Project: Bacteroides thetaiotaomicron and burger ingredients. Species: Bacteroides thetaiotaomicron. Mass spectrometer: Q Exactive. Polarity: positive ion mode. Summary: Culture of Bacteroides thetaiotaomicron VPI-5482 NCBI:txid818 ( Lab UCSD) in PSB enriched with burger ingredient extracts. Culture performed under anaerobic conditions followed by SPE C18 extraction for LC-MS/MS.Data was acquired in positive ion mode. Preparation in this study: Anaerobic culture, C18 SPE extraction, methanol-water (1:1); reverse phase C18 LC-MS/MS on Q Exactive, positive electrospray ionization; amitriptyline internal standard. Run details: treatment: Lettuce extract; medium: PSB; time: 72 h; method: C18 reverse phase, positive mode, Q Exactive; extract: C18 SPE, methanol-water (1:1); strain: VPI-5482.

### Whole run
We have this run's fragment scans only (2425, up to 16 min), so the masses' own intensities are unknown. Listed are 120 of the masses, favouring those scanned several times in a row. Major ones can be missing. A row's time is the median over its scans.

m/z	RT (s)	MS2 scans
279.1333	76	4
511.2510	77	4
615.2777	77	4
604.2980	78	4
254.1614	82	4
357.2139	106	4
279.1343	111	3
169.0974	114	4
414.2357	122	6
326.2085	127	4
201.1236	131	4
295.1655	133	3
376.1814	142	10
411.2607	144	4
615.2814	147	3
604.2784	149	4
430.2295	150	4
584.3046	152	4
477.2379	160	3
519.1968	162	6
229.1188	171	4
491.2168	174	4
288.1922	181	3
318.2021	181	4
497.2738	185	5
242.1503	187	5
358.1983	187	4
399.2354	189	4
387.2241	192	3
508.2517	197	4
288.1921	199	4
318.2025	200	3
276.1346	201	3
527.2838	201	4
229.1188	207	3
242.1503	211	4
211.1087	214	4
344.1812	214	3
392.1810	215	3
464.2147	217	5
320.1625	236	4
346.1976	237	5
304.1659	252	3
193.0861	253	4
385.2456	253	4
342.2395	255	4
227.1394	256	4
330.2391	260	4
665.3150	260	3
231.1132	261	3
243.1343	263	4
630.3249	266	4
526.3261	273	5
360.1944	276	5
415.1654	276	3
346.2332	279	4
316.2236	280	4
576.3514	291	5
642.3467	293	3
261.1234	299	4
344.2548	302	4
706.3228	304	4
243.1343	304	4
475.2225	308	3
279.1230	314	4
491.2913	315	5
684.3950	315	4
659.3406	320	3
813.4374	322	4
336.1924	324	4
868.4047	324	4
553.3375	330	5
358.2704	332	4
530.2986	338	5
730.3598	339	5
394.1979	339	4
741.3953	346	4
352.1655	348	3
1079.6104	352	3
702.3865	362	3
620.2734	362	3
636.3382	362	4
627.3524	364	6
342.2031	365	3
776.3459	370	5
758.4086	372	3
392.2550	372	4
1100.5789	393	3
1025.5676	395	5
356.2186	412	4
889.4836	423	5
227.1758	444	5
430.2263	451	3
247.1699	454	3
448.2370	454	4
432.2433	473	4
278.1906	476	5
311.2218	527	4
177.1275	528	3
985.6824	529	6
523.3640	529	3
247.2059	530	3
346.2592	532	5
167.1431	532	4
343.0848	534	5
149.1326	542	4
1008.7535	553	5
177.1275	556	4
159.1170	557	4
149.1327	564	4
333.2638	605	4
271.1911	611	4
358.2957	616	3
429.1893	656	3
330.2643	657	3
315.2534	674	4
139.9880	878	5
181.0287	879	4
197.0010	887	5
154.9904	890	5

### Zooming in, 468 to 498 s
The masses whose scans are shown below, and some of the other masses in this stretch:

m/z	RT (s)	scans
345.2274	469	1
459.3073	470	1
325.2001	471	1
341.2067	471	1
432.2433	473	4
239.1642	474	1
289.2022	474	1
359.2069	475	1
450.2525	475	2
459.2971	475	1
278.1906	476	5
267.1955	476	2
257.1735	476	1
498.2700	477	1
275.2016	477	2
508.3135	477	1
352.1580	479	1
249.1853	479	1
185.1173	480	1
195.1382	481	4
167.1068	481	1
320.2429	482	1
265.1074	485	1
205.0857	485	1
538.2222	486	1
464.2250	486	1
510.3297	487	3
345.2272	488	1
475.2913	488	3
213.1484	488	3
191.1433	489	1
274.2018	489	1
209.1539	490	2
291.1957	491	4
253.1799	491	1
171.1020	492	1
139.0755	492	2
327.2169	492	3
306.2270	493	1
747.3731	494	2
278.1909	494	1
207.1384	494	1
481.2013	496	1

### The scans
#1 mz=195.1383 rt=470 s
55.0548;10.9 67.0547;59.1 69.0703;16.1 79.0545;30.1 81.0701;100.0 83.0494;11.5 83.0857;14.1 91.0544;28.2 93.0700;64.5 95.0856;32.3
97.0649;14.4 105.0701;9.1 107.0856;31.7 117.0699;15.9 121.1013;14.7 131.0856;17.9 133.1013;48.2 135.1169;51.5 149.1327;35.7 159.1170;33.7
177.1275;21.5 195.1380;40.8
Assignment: Ion formula C12H19O2+; adduct and structure open.
Peaks:
  m/z 195.1380 precursor
  m/z 177.1275 C12H17O+
  m/z 159.1170 C12H15+
  m/z 149.1327 C11H17+
  m/z 135.1169 C10H15+
  m/z 133.1013 C10H13+
  m/z 131.0856 C10H11+
  m/z 121.1013 C9H13+
  m/z 117.0699 C9H9+
  m/z 107.0856 C8H11+
  m/z 105.0701 C8H9+
  m/z 97.0649 C6H9O+
  m/z 95.0856 C7H11+
  m/z 93.0700 C7H9+
  m/z 91.0544 C7H7+
  m/z 83.0857 C6H11+
  m/z 83.0494 C5H7O+
  m/z 81.0701 C6H9+
  m/z 79.0545 C6H7+
  m/z 69.0703 C5H9+
  m/z 67.0547 C5H7+
  m/z 55.0548 C4H7+

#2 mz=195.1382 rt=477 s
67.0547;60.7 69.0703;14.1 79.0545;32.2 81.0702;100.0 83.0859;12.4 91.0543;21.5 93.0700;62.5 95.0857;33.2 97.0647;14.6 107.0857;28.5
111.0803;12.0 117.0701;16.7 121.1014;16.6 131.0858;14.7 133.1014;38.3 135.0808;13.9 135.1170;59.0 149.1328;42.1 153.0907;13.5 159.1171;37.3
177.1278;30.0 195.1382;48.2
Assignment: Ion formula C12H19O2+; adduct and structure open.
Peaks:
  m/z 195.1382 precursor
  m/z 177.1278 C12H17O+
  m/z 159.1171 C12H15+
  m/z 153.0907 C9H13O2+
  m/z 149.1328 C11H17+
  m/z 135.1170 C10H15+
  m/z 135.0808 C9H11O+
  m/z 133.1014 C10H13+
  m/z 131.0858 C10H11+
  m/z 121.1014 C9H13+
  m/z 117.0701 C9H9+
  m/z 111.0803 C7H11O+
  m/z 107.0857 C8H11+
  m/z 97.0647 C6H9O+
  m/z 95.0857 C7H11+
  m/z 93.0700 C7H9+
  m/z 91.0543 C7H7+
  m/z 83.0859 C6H11+
  m/z 81.0702 C6H9+
  m/z 79.0545 C6H7+
  m/z 69.0703 C5H9+
  m/z 67.0547 C5H7+

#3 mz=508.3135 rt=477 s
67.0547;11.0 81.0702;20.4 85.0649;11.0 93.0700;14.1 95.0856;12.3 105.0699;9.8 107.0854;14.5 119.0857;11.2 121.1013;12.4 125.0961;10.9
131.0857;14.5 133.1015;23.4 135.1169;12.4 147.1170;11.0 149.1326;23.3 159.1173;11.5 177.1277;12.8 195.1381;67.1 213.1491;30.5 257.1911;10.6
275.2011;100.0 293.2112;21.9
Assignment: C24H46NO10+; most likely C24H42O10 as [M+NH4]+. No structure assigned. Likely class: Fatty Acyls.
Peaks:
  m/z 275.2011 C18H27O2+
  m/z 257.1911 C18H25O+
  m/z 213.1491 C12H21O3+
  m/z 195.1381 C12H19O2+
  m/z 177.1277 C12H17O+
  m/z 159.1173 C12H15+
  m/z 149.1326 C11H17+
  m/z 147.1170 C11H15+
  m/z 135.1169 C10H15+
  m/z 133.1015 C10H13+
  m/z 131.0857 C10H11+
  m/z 125.0961 C8H13O+
  m/z 121.1013 C9H13+
  m/z 119.0857 C9H11+
  m/z 107.0854 C8H11+
  m/z 105.0699 C8H9+
  m/z 95.0856 C7H11+
  m/z 93.0700 C7H9+
  m/z 85.0649 C5H9O+
  m/z 81.0702 C6H9+
  m/z 67.0547 C5H7+

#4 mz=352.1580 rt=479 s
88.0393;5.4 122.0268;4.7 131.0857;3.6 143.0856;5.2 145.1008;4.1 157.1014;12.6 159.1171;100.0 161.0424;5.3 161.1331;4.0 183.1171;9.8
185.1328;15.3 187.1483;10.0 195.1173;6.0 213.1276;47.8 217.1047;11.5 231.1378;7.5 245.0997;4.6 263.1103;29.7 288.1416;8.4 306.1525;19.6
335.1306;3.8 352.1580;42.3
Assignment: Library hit: Dehydrocostuslacton-Cysteine; C18H25NO4S; [M+H]+; C=C1CCC2C(CSCC(N)C(=O)O)C(=O)OC2C2C(=C)CCC12.
Peaks:
  m/z 352.1580 precursor
  m/z 335.1306 C18H23O4S+
  m/z 306.1525 C17H24NO2S+
  m/z 288.1416 C17H22NOS+
  m/z 263.1103 C15H19O2S+ (piece *SCC1C(=O)OC2C1CCC(=C)C1CCC(=C)C12)
  m/z 245.0997 C15H17OS+
  m/z 231.1378 C15H19O2+ (piece *CC1C(=O)OC2C1CCC(=C)C1CCC(=C)C12)
  m/z 217.1047 C14H17S+
  m/z 213.1276 C15H17O+
  m/z 195.1173 C15H15+
  m/z 187.1483 C14H19+
  m/z 185.1328 C14H17+
  m/z 183.1171 C14H15+
  m/z 161.1331 C12H17+
  m/z 161.0424 C10H9S+
  m/z 159.1171 C12H15+
  m/z 157.1014 C12H13+
  m/z 145.1008 C11H13+
  m/z 143.0856 C11H11+
  m/z 131.0857 C10H11+
  m/z 122.0268 C3H8NO2S+
  m/z 88.0393 C3H6NO2+

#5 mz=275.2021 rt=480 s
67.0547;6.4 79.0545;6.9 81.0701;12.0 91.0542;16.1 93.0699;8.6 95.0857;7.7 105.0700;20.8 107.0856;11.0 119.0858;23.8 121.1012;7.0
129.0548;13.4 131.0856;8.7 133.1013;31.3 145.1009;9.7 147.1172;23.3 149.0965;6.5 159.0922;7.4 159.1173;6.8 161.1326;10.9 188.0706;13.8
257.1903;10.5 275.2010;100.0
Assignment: Ion formula C18H27O2+; adduct and structure open.
Peaks:
  m/z 275.2010 precursor
  m/z 257.1903 C18H25O+
  m/z 161.1326 C12H17+
  m/z 159.1173 C12H15+
  m/z 149.0965 C10H13O+
  m/z 147.1172 C11H15+
  m/z 145.1009 C11H13+
  m/z 133.1013 C10H13+
  m/z 131.0856 C10H11+
  m/z 121.1012 C9H13+
  m/z 119.0858 C9H11+
  m/z 107.0856 C8H11+
  m/z 105.0700 C8H9+
  m/z 95.0857 C7H11+
  m/z 93.0699 C7H9+
  m/z 91.0542 C7H7+
  m/z 81.0701 C6H9+
  m/z 79.0545 C6H7+
  m/z 67.0547 C5H7+

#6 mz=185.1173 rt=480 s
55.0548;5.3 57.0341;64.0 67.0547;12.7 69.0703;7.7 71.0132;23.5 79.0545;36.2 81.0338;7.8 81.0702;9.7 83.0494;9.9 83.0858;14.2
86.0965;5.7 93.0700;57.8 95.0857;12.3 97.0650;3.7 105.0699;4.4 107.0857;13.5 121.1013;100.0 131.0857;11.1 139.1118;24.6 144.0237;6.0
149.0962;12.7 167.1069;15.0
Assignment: Ion formula C10H17O3+; adduct and structure open.
Peaks:
  m/z 167.1069 C10H15O2+
  m/z 149.0962 C10H13O+
  m/z 139.1118 C9H15O+
  m/z 131.0857 C10H11+
  m/z 121.1013 C9H13+
  m/z 107.0857 C8H11+
  m/z 105.0699 C8H9+
  m/z 95.0857 C7H11+
  m/z 93.0700 C7H9+
  m/z 83.0858 C6H11+
  m/z 83.0494 C5H7O+
  m/z 81.0702 C6H9+
  m/z 81.0338 C5H5O+
  m/z 79.0545 C6H7+
  m/z 71.0132 C3H3O2+
  m/z 69.0703 C5H9+
  m/z 67.0547 C5H7+
  m/z 57.0341 C3H5O+
  m/z 55.0548 C4H7+

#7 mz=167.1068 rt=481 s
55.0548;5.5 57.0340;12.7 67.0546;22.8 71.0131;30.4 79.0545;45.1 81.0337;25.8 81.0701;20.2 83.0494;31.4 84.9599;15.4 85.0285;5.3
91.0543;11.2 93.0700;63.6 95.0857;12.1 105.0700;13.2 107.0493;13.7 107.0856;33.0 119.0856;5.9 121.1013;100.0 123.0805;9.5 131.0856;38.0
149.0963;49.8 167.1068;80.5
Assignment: Ion formula C10H15O2+; adduct and structure open.
Peaks:
  m/z 167.1068 precursor
  m/z 149.0963 C10H13O+
  m/z 131.0856 C10H11+
  m/z 123.0805 C8H11O+
  m/z 121.1013 C9H13+
  m/z 119.0856 C9H11+
  m/z 107.0856 C8H11+
  m/z 107.0493 C7H7O+
  m/z 105.0700 C8H9+
  m/z 95.0857 C7H11+
  m/z 93.0700 C7H9+
  m/z 91.0543 C7H7+
  m/z 85.0285 C4H5O2+
  m/z 83.0494 C5H7O+
  m/z 81.0701 C6H9+
  m/z 81.0337 C5H5O+
  m/z 79.0545 C6H7+
  m/z 71.0131 C3H3O2+
  m/z 67.0546 C5H7+
  m/z 57.0340 C3H5O+
  m/z 55.0548 C4H7+

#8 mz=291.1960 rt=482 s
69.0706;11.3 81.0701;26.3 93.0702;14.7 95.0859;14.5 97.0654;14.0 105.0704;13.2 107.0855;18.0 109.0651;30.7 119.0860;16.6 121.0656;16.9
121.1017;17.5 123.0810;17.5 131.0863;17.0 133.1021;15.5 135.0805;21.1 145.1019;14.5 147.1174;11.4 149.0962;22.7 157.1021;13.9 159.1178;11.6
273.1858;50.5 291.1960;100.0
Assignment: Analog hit: FA 18:2;O3 | [M+H-2H2O]+ | delta -2.0157 | -H2. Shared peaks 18, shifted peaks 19. That gives C18H27O3+. Treat the relationship as a lead only.
Peaks:
  m/z 291.1960 precursor
  m/z 273.1858 C18H25O2+
  m/z 159.1178 C12H15+
  m/z 157.1021 C12H13+
  m/z 149.0962 C10H13O+
  m/z 147.1174 C11H15+
  m/z 145.1019 C11H13+
  m/z 135.0805 C9H11O+
  m/z 133.1021 C10H13+
  m/z 131.0863 C10H11+
  m/z 123.0810 C8H11O+
  m/z 121.1017 C9H13+
  m/z 121.0656 C8H9O+
  m/z 119.0860 C9H11+
  m/z 109.0651 C7H9O+
  m/z 107.0855 C8H11+
  m/z 105.0704 C8H9+
  m/z 97.0654 C6H9O+
  m/z 95.0859 C7H11+
  m/z 93.0702 C7H9+
  m/z 81.0701 C6H9+
  m/z 69.0706 C5H9+

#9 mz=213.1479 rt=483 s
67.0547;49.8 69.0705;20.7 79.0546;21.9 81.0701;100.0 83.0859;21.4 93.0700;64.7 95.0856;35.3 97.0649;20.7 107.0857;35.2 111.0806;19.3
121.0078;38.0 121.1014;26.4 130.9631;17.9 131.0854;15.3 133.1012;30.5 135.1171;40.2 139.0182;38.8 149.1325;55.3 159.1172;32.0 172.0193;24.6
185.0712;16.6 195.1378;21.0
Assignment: Ion formula C12H21O3+; adduct and structure open.
Peaks:
  m/z 195.1378 C12H19O2+
  m/z 159.1172 C12H15+
  m/z 149.1325 C11H17+
  m/z 135.1171 C10H15+
  m/z 133.1012 C10H13+
  m/z 131.0854 C10H11+
  m/z 121.1014 C9H13+
  m/z 111.0806 C7H11O+
  m/z 107.0857 C8H11+
  m/z 97.0649 C6H9O+
  m/z 95.0856 C7H11+
  m/z 93.0700 C7H9+
  m/z 83.0859 C6H11+
  m/z 81.0701 C6H9+
  m/z 79.0546 C6H7+
  m/z 69.0705 C5H9+
  m/z 67.0547 C5H7+

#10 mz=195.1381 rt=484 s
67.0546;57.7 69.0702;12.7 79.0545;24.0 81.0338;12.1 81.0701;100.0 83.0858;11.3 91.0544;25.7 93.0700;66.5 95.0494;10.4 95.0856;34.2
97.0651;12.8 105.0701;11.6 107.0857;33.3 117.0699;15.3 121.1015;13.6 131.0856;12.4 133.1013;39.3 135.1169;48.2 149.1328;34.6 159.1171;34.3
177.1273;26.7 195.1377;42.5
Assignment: Ion formula C12H19O2+; adduct and structure open.
Peaks:
  m/z 195.1377 precursor
  m/z 177.1273 C12H17O+
  m/z 159.1171 C12H15+
  m/z 149.1328 C11H17+
  m/z 135.1169 C10H15+
  m/z 133.1013 C10H13+
  m/z 131.0856 C10H11+
  m/z 121.1015 C9H13+
  m/z 117.0699 C9H9+
  m/z 107.0857 C8H11+
  m/z 105.0701 C8H9+
  m/z 97.0651 C6H9O+
  m/z 95.0856 C7H11+
  m/z 95.0494 C6H7O+
  m/z 93.0700 C7H9+
  m/z 91.0544 C7H7+
  m/z 83.0858 C6H11+
  m/z 81.0701 C6H9+
  m/z 81.0338 C5H5O+
  m/z 79.0545 C6H7+
  m/z 69.0702 C5H9+
  m/z 67.0546 C5H7+

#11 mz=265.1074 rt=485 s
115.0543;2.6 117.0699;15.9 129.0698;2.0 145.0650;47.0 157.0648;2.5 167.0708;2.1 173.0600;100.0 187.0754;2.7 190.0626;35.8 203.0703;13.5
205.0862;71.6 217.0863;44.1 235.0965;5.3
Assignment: Ion formula C14H17O5+; adduct and structure open.
Peaks:
  m/z 235.0965 C13H15O4+
  m/z 217.0863 C13H13O3+
  m/z 205.0862 C12H13O3+
  m/z 203.0703 C12H11O3+
  m/z 190.0626 C11H10O3+•
  m/z 173.0600 C11H9O2+
  m/z 145.0650 C10H9O+
  m/z 117.0699 C9H9+

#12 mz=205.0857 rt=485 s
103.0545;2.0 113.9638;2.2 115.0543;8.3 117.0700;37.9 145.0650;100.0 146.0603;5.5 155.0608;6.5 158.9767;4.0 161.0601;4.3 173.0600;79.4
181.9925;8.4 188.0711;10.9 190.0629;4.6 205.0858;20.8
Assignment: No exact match. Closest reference: Sinapyl alcohol, COc1cc(C=CCO)cc(OC)c1O ([M+H-H2O]+ 193.0859), shifted by +12.0000 (+C). 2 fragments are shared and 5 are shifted. That gives C12H13O3+. The link is tentative.
Peaks:
  m/z 205.0858 precursor
  m/z 173.0600 C11H9O2+
  m/z 161.0601 C10H9O2+
  m/z 145.0650 C10H9O+
  m/z 117.0700 C9H9+
  m/z 115.0543 C9H7+
  m/z 103.0545 C8H7+

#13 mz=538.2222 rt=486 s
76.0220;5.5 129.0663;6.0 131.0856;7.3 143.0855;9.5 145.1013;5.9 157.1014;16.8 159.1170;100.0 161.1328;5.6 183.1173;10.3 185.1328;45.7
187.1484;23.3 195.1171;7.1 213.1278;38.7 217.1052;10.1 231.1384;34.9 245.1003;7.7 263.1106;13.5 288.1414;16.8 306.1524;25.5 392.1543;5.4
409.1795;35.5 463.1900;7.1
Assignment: C25H35N3O8S, [M+H]+, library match (level 2). SMILES C=C1CCC2C(CSCC(NC(=O)CCC(N)C(=O)O)C(=O)NCC(=O)O)C(=O)OC2C2C(=C)CCC12.
Peaks:
  m/z 463.1900 C23H31N2O6S+
  m/z 409.1795 C20H29N2O5S+
  m/z 392.1543 C20H26NO5S+
  m/z 306.1524 C17H24NO2S+
  m/z 263.1106 C15H19O2S+ (piece *SCC1C(=O)OC2C1CCC(=C)C1CCC(=C)C12)
  m/z 245.1003 C15H17OS+
  m/z 231.1384 C15H19O2+ (piece *CC1C(=O)OC2C1CCC(=C)C1CCC(=C)C12)
  m/z 217.1052 C14H17S+
  m/z 213.1278 C15H17O+
  m/z 187.1484 C14H19+
  m/z 185.1328 C14H17+
  m/z 183.1173 C14H15+
  m/z 161.1328 C12H17+
  m/z 159.1170 C12H15+
  m/z 157.1014 C12H13+
  m/z 145.1013 C11H13+
  m/z 143.0855 C11H11+
  m/z 131.0856 C10H11+
  m/z 129.0663 C5H9N2O2+
  m/z 76.0220 C2H6NS+

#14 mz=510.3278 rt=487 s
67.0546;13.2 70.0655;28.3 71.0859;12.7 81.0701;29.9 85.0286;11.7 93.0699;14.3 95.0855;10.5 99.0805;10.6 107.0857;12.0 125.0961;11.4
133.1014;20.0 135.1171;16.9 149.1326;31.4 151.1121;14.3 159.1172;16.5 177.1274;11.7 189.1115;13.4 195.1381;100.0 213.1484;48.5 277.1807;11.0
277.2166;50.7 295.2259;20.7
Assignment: Ion formula C24H48NO10+; adduct and structure open. Likely class: Fatty Acyls.
Peaks:
  m/z 277.2166 C18H29O2+
  m/z 277.1807 C17H25O3+
  m/z 213.1484 C12H21O3+
  m/z 195.1381 C12H19O2+
  m/z 189.1115 C9H17O4+
  m/z 177.1274 C12H17O+
  m/z 159.1172 C12H15+
  m/z 151.1121 C10H15O+
  m/z 149.1326 C11H17+
  m/z 135.1171 C10H15+
  m/z 133.1014 C10H13+
  m/z 125.0961 C8H13O+
  m/z 107.0857 C8H11+
  m/z 99.0805 C6H11O+
  m/z 95.0855 C7H11+
  m/z 93.0699 C7H9+
  m/z 85.0286 C4H5O2+
  m/z 81.0701 C6H9+
  m/z 71.0859 C5H11+
  m/z 67.0546 C5H7+

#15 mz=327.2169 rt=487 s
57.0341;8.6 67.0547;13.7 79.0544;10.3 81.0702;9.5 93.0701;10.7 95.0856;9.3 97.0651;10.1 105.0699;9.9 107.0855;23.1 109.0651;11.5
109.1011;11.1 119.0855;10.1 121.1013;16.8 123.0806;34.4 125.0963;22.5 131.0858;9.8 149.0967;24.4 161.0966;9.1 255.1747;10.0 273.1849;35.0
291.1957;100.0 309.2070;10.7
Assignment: C18H31O5+; most likely C18H30O5 as [M+H]+. No structure assigned.
Peaks:
  m/z 309.2070 C18H29O4+
  m/z 291.1957 C18H27O3+
  m/z 273.1849 C18H25O2+
  m/z 255.1747 C18H23O+
  m/z 161.0966 C11H13O+
  m/z 149.0967 C10H13O+
  m/z 131.0858 C10H11+
  m/z 125.0963 C8H13O+
  m/z 123.0806 C8H11O+
  m/z 121.1013 C9H13+
  m/z 119.0855 C9H11+
  m/z 109.1011 C8H13+
  m/z 109.0651 C7H9O+
  m/z 107.0855 C8H11+
  m/z 105.0699 C8H9+
  m/z 97.0651 C6H9O+
  m/z 95.0856 C7H11+
  m/z 93.0701 C7H9+
  m/z 81.0702 C6H9+
  m/z 79.0544 C6H7+
  m/z 67.0547 C5H7+
  m/z 57.0341 C3H5O+

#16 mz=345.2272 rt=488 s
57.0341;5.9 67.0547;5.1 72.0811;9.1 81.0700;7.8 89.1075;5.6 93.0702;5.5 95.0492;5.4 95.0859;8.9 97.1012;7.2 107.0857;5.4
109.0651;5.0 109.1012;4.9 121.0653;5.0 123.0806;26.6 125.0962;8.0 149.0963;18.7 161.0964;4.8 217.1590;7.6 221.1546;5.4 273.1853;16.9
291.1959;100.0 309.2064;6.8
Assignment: C18H33O6+; most likely C18H32O6 as [M+H]+. No structure assigned.
Peaks:
  m/z 309.2064 C18H29O4+
  m/z 291.1959 C18H27O3+
  m/z 273.1853 C18H25O2+
  m/z 217.1590 C15H21O+
  m/z 161.0964 C11H13O+
  m/z 149.0963 C10H13O+
  m/z 125.0962 C8H13O+
  m/z 123.0806 C8H11O+
  m/z 121.0653 C8H9O+
  m/z 109.1012 C8H13+
  m/z 109.0651 C7H9O+
  m/z 107.0857 C8H11+
  m/z 97.1012 C7H13+
  m/z 95.0859 C7H11+
  m/z 95.0492 C6H7O+
  m/z 93.0702 C7H9+
  m/z 81.0700 C6H9+
  m/z 67.0547 C5H7+
  m/z 57.0341 C3H5O+
Ranked candidates for C18H32O6 [M+H]+:
  delta14-10-PhytoF, CCC(O)C=CC1OC(C(O)CCCCCCCC(=O)O)CC1O: 7%
  FA 18:2+4O, CCC(O)C1CC(O)C(C=CC(O)CCCCCCCC(=O)O)O1: 6%
  delta10-13-PhytoF, CCC1OC(C(O)C=CC(O)CCCCCCCC(=O)O)CC1O: 4%
  delta14-9-PhytoF, CCC(O)C=CC(O)C1CC(O)C(CCCCCCCC(=O)O)O1: 4%
  other: 79%

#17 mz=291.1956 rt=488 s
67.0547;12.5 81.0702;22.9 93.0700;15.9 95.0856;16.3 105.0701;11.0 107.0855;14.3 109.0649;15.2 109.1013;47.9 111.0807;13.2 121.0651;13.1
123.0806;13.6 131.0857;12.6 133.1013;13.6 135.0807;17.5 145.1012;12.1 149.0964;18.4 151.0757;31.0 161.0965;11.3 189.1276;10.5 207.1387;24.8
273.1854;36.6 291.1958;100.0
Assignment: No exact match. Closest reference: FA 18:3;O2 ([M+H-H2O]+ 293.2111), shifted by -2.0157 (-H2). (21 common, 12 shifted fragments) That gives C18H27O3+. Treat the relationship as a lead only.
Peaks:
  m/z 291.1958 precursor
  m/z 273.1854 C18H25O2+
  m/z 161.0965 C11H13O+
  m/z 149.0964 C10H13O+
  m/z 145.1012 C11H13+
  m/z 135.0807 C9H11O+
  m/z 133.1013 C10H13+
  m/z 131.0857 C10H11+
  m/z 123.0806 C8H11O+
  m/z 121.0651 C8H9O+
  m/z 111.0807 C7H11O+
  m/z 109.1013 C8H13+
  m/z 109.0649 C7H9O+
  m/z 107.0855 C8H11+
  m/z 105.0701 C8H9+
  m/z 95.0856 C7H11+
  m/z 93.0700 C7H9+
  m/z 81.0702 C6H9+
  m/z 67.0547 C5H7+

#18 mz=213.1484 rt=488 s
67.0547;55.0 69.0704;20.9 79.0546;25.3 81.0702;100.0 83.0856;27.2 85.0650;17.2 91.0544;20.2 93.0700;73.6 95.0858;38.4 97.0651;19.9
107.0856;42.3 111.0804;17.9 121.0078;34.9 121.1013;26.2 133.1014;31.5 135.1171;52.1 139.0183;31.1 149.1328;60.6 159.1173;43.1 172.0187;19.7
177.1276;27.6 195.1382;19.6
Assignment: Ion formula C12H21O3+; adduct and structure open.
Peaks:
  m/z 195.1382 C12H19O2+
  m/z 177.1276 C12H17O+
  m/z 159.1173 C12H15+
  m/z 149.1328 C11H17+
  m/z 135.1171 C10H15+
  m/z 133.1014 C10H13+
  m/z 121.1013 C9H13+
  m/z 111.0804 C7H11O+
  m/z 107.0856 C8H11+
  m/z 97.0651 C6H9O+
  m/z 95.0858 C7H11+
  m/z 93.0700 C7H9+
  m/z 91.0544 C7H7+
  m/z 85.0650 C5H9O+
  m/z 83.0856 C6H11+
  m/z 81.0702 C6H9+
  m/z 79.0546 C6H7+
  m/z 69.0704 C5H9+
  m/z 67.0547 C5H7+

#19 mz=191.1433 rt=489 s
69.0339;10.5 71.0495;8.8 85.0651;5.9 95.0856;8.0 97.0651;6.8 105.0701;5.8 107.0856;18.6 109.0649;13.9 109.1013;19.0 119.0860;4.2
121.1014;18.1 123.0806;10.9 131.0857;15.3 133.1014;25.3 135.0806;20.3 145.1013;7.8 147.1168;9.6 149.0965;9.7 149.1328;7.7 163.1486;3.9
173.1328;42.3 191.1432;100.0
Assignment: Ion formula C13H19O+; adduct and structure open.
Peaks:
  m/z 191.1432 precursor
  m/z 173.1328 C13H17+
  m/z 163.1486 C12H19+
  m/z 149.1328 C11H17+
  m/z 149.0965 C10H13O+
  m/z 147.1168 C11H15+
  m/z 145.1013 C11H13+
  m/z 135.0806 C9H11O+
  m/z 133.1014 C10H13+
  m/z 131.0857 C10H11+
  m/z 123.0806 C8H11O+
  m/z 121.1014 C9H13+
  m/z 119.0860 C9H11+
  m/z 109.1013 C8H13+
  m/z 109.0649 C7H9O+
  m/z 107.0856 C8H11+
  m/z 105.0701 C8H9+
  m/z 97.0651 C6H9O+
  m/z 95.0856 C7H11+
  m/z 85.0651 C5H9O+
  m/z 71.0495 C4H7O+
  m/z 69.0339 C4H5O+

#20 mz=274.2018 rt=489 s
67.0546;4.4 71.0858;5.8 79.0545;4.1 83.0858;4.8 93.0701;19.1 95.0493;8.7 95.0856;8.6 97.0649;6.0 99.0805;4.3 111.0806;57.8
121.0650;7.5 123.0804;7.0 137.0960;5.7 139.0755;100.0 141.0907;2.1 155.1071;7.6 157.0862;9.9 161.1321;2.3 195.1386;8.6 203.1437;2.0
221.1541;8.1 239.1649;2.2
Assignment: Ion formula C14H28NO4+; adduct and structure open.
Peaks:
  m/z 221.1541 C14H21O2+
  m/z 195.1386 C12H19O2+
  m/z 157.0862 C8H13O3+
  m/z 155.1071 C9H15O2+
  m/z 139.0755 C8H11O2+
  m/z 137.0960 C9H13O+
  m/z 123.0804 C8H11O+
  m/z 121.0650 C8H9O+
  m/z 111.0806 C7H11O+
  m/z 99.0805 C6H11O+
  m/z 97.0649 C6H9O+
  m/z 95.0856 C7H11+
  m/z 95.0493 C6H7O+
  m/z 93.0701 C7H9+
  m/z 83.0858 C6H11+
  m/z 79.0545 C6H7+
  m/z 71.0858 C5H11+
  m/z 67.0546 C5H7+

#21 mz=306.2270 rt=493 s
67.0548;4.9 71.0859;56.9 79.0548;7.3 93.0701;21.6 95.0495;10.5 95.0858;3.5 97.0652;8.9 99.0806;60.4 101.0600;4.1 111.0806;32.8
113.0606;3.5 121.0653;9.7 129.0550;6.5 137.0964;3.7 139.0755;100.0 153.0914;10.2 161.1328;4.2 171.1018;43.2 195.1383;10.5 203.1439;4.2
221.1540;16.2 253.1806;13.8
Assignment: C15H32NO5+; most likely C15H28O5 as [M+NH4]+. No structure assigned.
Peaks:
  m/z 253.1806 C15H25O3+
  m/z 221.1540 C14H21O2+
  m/z 203.1439 C14H19O+
  m/z 195.1383 C12H19O2+
  m/z 161.1328 C12H17+
  m/z 153.0914 C9H13O2+
  m/z 139.0755 C8H11O2+
  m/z 129.0550 C6H9O3+
  m/z 121.0653 C8H9O+
  m/z 111.0806 C7H11O+
  m/z 101.0600 C5H9O2+
  m/z 99.0806 C6H11O+
  m/z 97.0652 C6H9O+
  m/z 95.0495 C6H7O+
  m/z 93.0701 C7H9+
  m/z 79.0548 C6H7+
  m/z 71.0859 C5H11+
  m/z 67.0548 C5H7+

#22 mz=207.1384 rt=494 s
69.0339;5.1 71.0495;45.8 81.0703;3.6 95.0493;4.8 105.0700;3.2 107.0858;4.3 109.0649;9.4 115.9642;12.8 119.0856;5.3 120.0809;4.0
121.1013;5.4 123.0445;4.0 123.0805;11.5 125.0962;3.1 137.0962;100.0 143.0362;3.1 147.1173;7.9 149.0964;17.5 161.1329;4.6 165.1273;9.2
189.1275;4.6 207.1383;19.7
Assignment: Ion formula C13H19O2+; adduct and structure open.
Peaks:
  m/z 207.1383 precursor
  m/z 189.1275 C13H17O+
  m/z 165.1273 C11H17O+
  m/z 161.1329 C12H17+
  m/z 149.0964 C10H13O+
  m/z 147.1173 C11H15+
  m/z 137.0962 C9H13O+
  m/z 123.0805 C8H11O+
  m/z 123.0445 C7H7O2+
  m/z 121.1013 C9H13+
  m/z 119.0856 C9H11+
  m/z 109.0649 C7H9O+
  m/z 107.0858 C8H11+
  m/z 95.0493 C6H7O+
  m/z 71.0495 C4H7O+
  m/z 69.0339 C4H5O+

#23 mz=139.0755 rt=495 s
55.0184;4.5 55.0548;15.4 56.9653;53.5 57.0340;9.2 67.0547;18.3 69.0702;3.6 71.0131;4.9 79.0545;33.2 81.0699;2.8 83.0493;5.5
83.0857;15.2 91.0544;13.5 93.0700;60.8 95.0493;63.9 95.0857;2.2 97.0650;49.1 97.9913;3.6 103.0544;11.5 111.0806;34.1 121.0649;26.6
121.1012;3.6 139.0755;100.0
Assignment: Ion formula C8H11O2+; adduct and structure open.
Peaks:
  m/z 139.0755 precursor
  m/z 121.0649 C8H9O+
  m/z 111.0806 C7H11O+
  m/z 103.0544 C8H7+
  m/z 97.0650 C6H9O+
  m/z 95.0493 C6H7O+
  m/z 93.0700 C7H9+
  m/z 91.0544 C7H7+
  m/z 83.0857 C6H11+
  m/z 83.0493 C5H7O+
  m/z 81.0699 C6H9+
  m/z 79.0545 C6H7+
  m/z 71.0131 C3H3O2+
  m/z 69.0702 C5H9+
  m/z 67.0547 C5H7+
  m/z 57.0340 C3H5O+
  m/z 55.0548 C4H7+
  m/z 55.0184 C3H3O+

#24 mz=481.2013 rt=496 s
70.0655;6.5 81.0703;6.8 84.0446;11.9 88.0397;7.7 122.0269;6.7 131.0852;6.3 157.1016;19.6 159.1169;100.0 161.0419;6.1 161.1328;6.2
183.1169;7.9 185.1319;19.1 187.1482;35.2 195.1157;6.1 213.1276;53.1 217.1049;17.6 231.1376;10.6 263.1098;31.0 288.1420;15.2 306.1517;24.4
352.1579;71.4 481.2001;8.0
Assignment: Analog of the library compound (C=C1CCC2C(CSCC(NC(=O)CCC(N)C(=O)O)C(=O)NCC(=O)O)C(=O)OC2C2C(=C)CCC12); mass difference -57.0215, -C2H3NO. 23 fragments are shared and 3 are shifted. So [M+H]+ of C23H32N2O7S. Treat the relationship as a lead only.
Peaks:
  m/z 481.2001 precursor
  m/z 352.1579 C18H26NO4S+
  m/z 306.1517 C17H24NO2S+
  m/z 288.1420 C17H22NOS+
  m/z 263.1098 C15H19O2S+
  m/z 231.1376 C15H19O2+
  m/z 217.1049 C14H17S+
  m/z 213.1276 C15H17O+
  m/z 195.1157 C7H19N2O2S+
  m/z 187.1482 C14H19+
  m/z 185.1319 C14H17+
  m/z 183.1169 C14H15+
  m/z 161.1328 C12H17+
  m/z 161.0419 C10H9S+
  m/z 159.1169 C12H15+
  m/z 157.1016 C12H13+
  m/z 131.0852 C10H11+
  m/z 122.0269 C3H8NO2S+
  m/z 88.0397 C3H6NO2+
  m/z 84.0446 C4H6NO+
  m/z 81.0703 C6H9+

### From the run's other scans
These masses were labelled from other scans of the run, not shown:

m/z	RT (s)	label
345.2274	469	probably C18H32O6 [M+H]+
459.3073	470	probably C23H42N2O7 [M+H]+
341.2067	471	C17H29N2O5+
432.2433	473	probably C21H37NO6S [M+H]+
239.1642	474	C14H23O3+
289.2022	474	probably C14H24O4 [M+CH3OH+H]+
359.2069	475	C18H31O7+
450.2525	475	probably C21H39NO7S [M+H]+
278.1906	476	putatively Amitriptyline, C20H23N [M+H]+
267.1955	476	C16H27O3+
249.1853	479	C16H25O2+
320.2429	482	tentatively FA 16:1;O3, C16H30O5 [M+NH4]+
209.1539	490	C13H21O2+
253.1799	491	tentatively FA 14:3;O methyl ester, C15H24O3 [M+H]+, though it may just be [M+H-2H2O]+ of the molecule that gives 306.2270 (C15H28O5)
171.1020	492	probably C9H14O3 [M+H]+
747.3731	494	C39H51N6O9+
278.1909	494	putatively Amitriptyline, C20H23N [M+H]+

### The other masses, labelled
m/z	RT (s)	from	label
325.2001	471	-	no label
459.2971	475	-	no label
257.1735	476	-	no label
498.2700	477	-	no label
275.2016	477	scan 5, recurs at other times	C18H27O2+ (perhaps background, or a peak's tail)
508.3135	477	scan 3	probably C24H42O10 [M+NH4]+
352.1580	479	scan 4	putatively Dehydrocostuslacton-Cysteine, C18H25NO4S [M+H]+
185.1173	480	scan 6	C10H17O3+
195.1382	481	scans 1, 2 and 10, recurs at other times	C12H19O2+ (perhaps background, or a peak's tail)
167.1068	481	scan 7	C10H15O2+
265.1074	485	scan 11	C14H17O5+
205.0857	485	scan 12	C12H13O3+
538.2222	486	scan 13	putatively C=C1CCC2C(CSCC(NC(=O)CCC(N)C(=O)O)C(=O)NCC(=O)O)C(=O)OC2C2C(=C)CCC12, C25H35N3O8S [M+H]+
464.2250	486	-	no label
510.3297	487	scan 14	C24H48NO10+
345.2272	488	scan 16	probably C18H32O6 [M+H]+
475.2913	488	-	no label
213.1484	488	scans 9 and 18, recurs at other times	C12H21O3+ (perhaps background, or a peak's tail)
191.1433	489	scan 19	C13H19O+
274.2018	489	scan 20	C14H28NO4+
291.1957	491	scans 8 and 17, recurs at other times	C18H27O3+ (perhaps background, or a peak's tail)
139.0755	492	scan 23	C8H11O2+
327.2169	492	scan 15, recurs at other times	probably C18H30O5 [M+H]+ (perhaps background, or a peak's tail)
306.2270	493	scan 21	probably C15H28O5 [M+NH4]+
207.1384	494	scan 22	C13H19O2+
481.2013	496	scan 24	probably C23H32N2O7S [M+H]+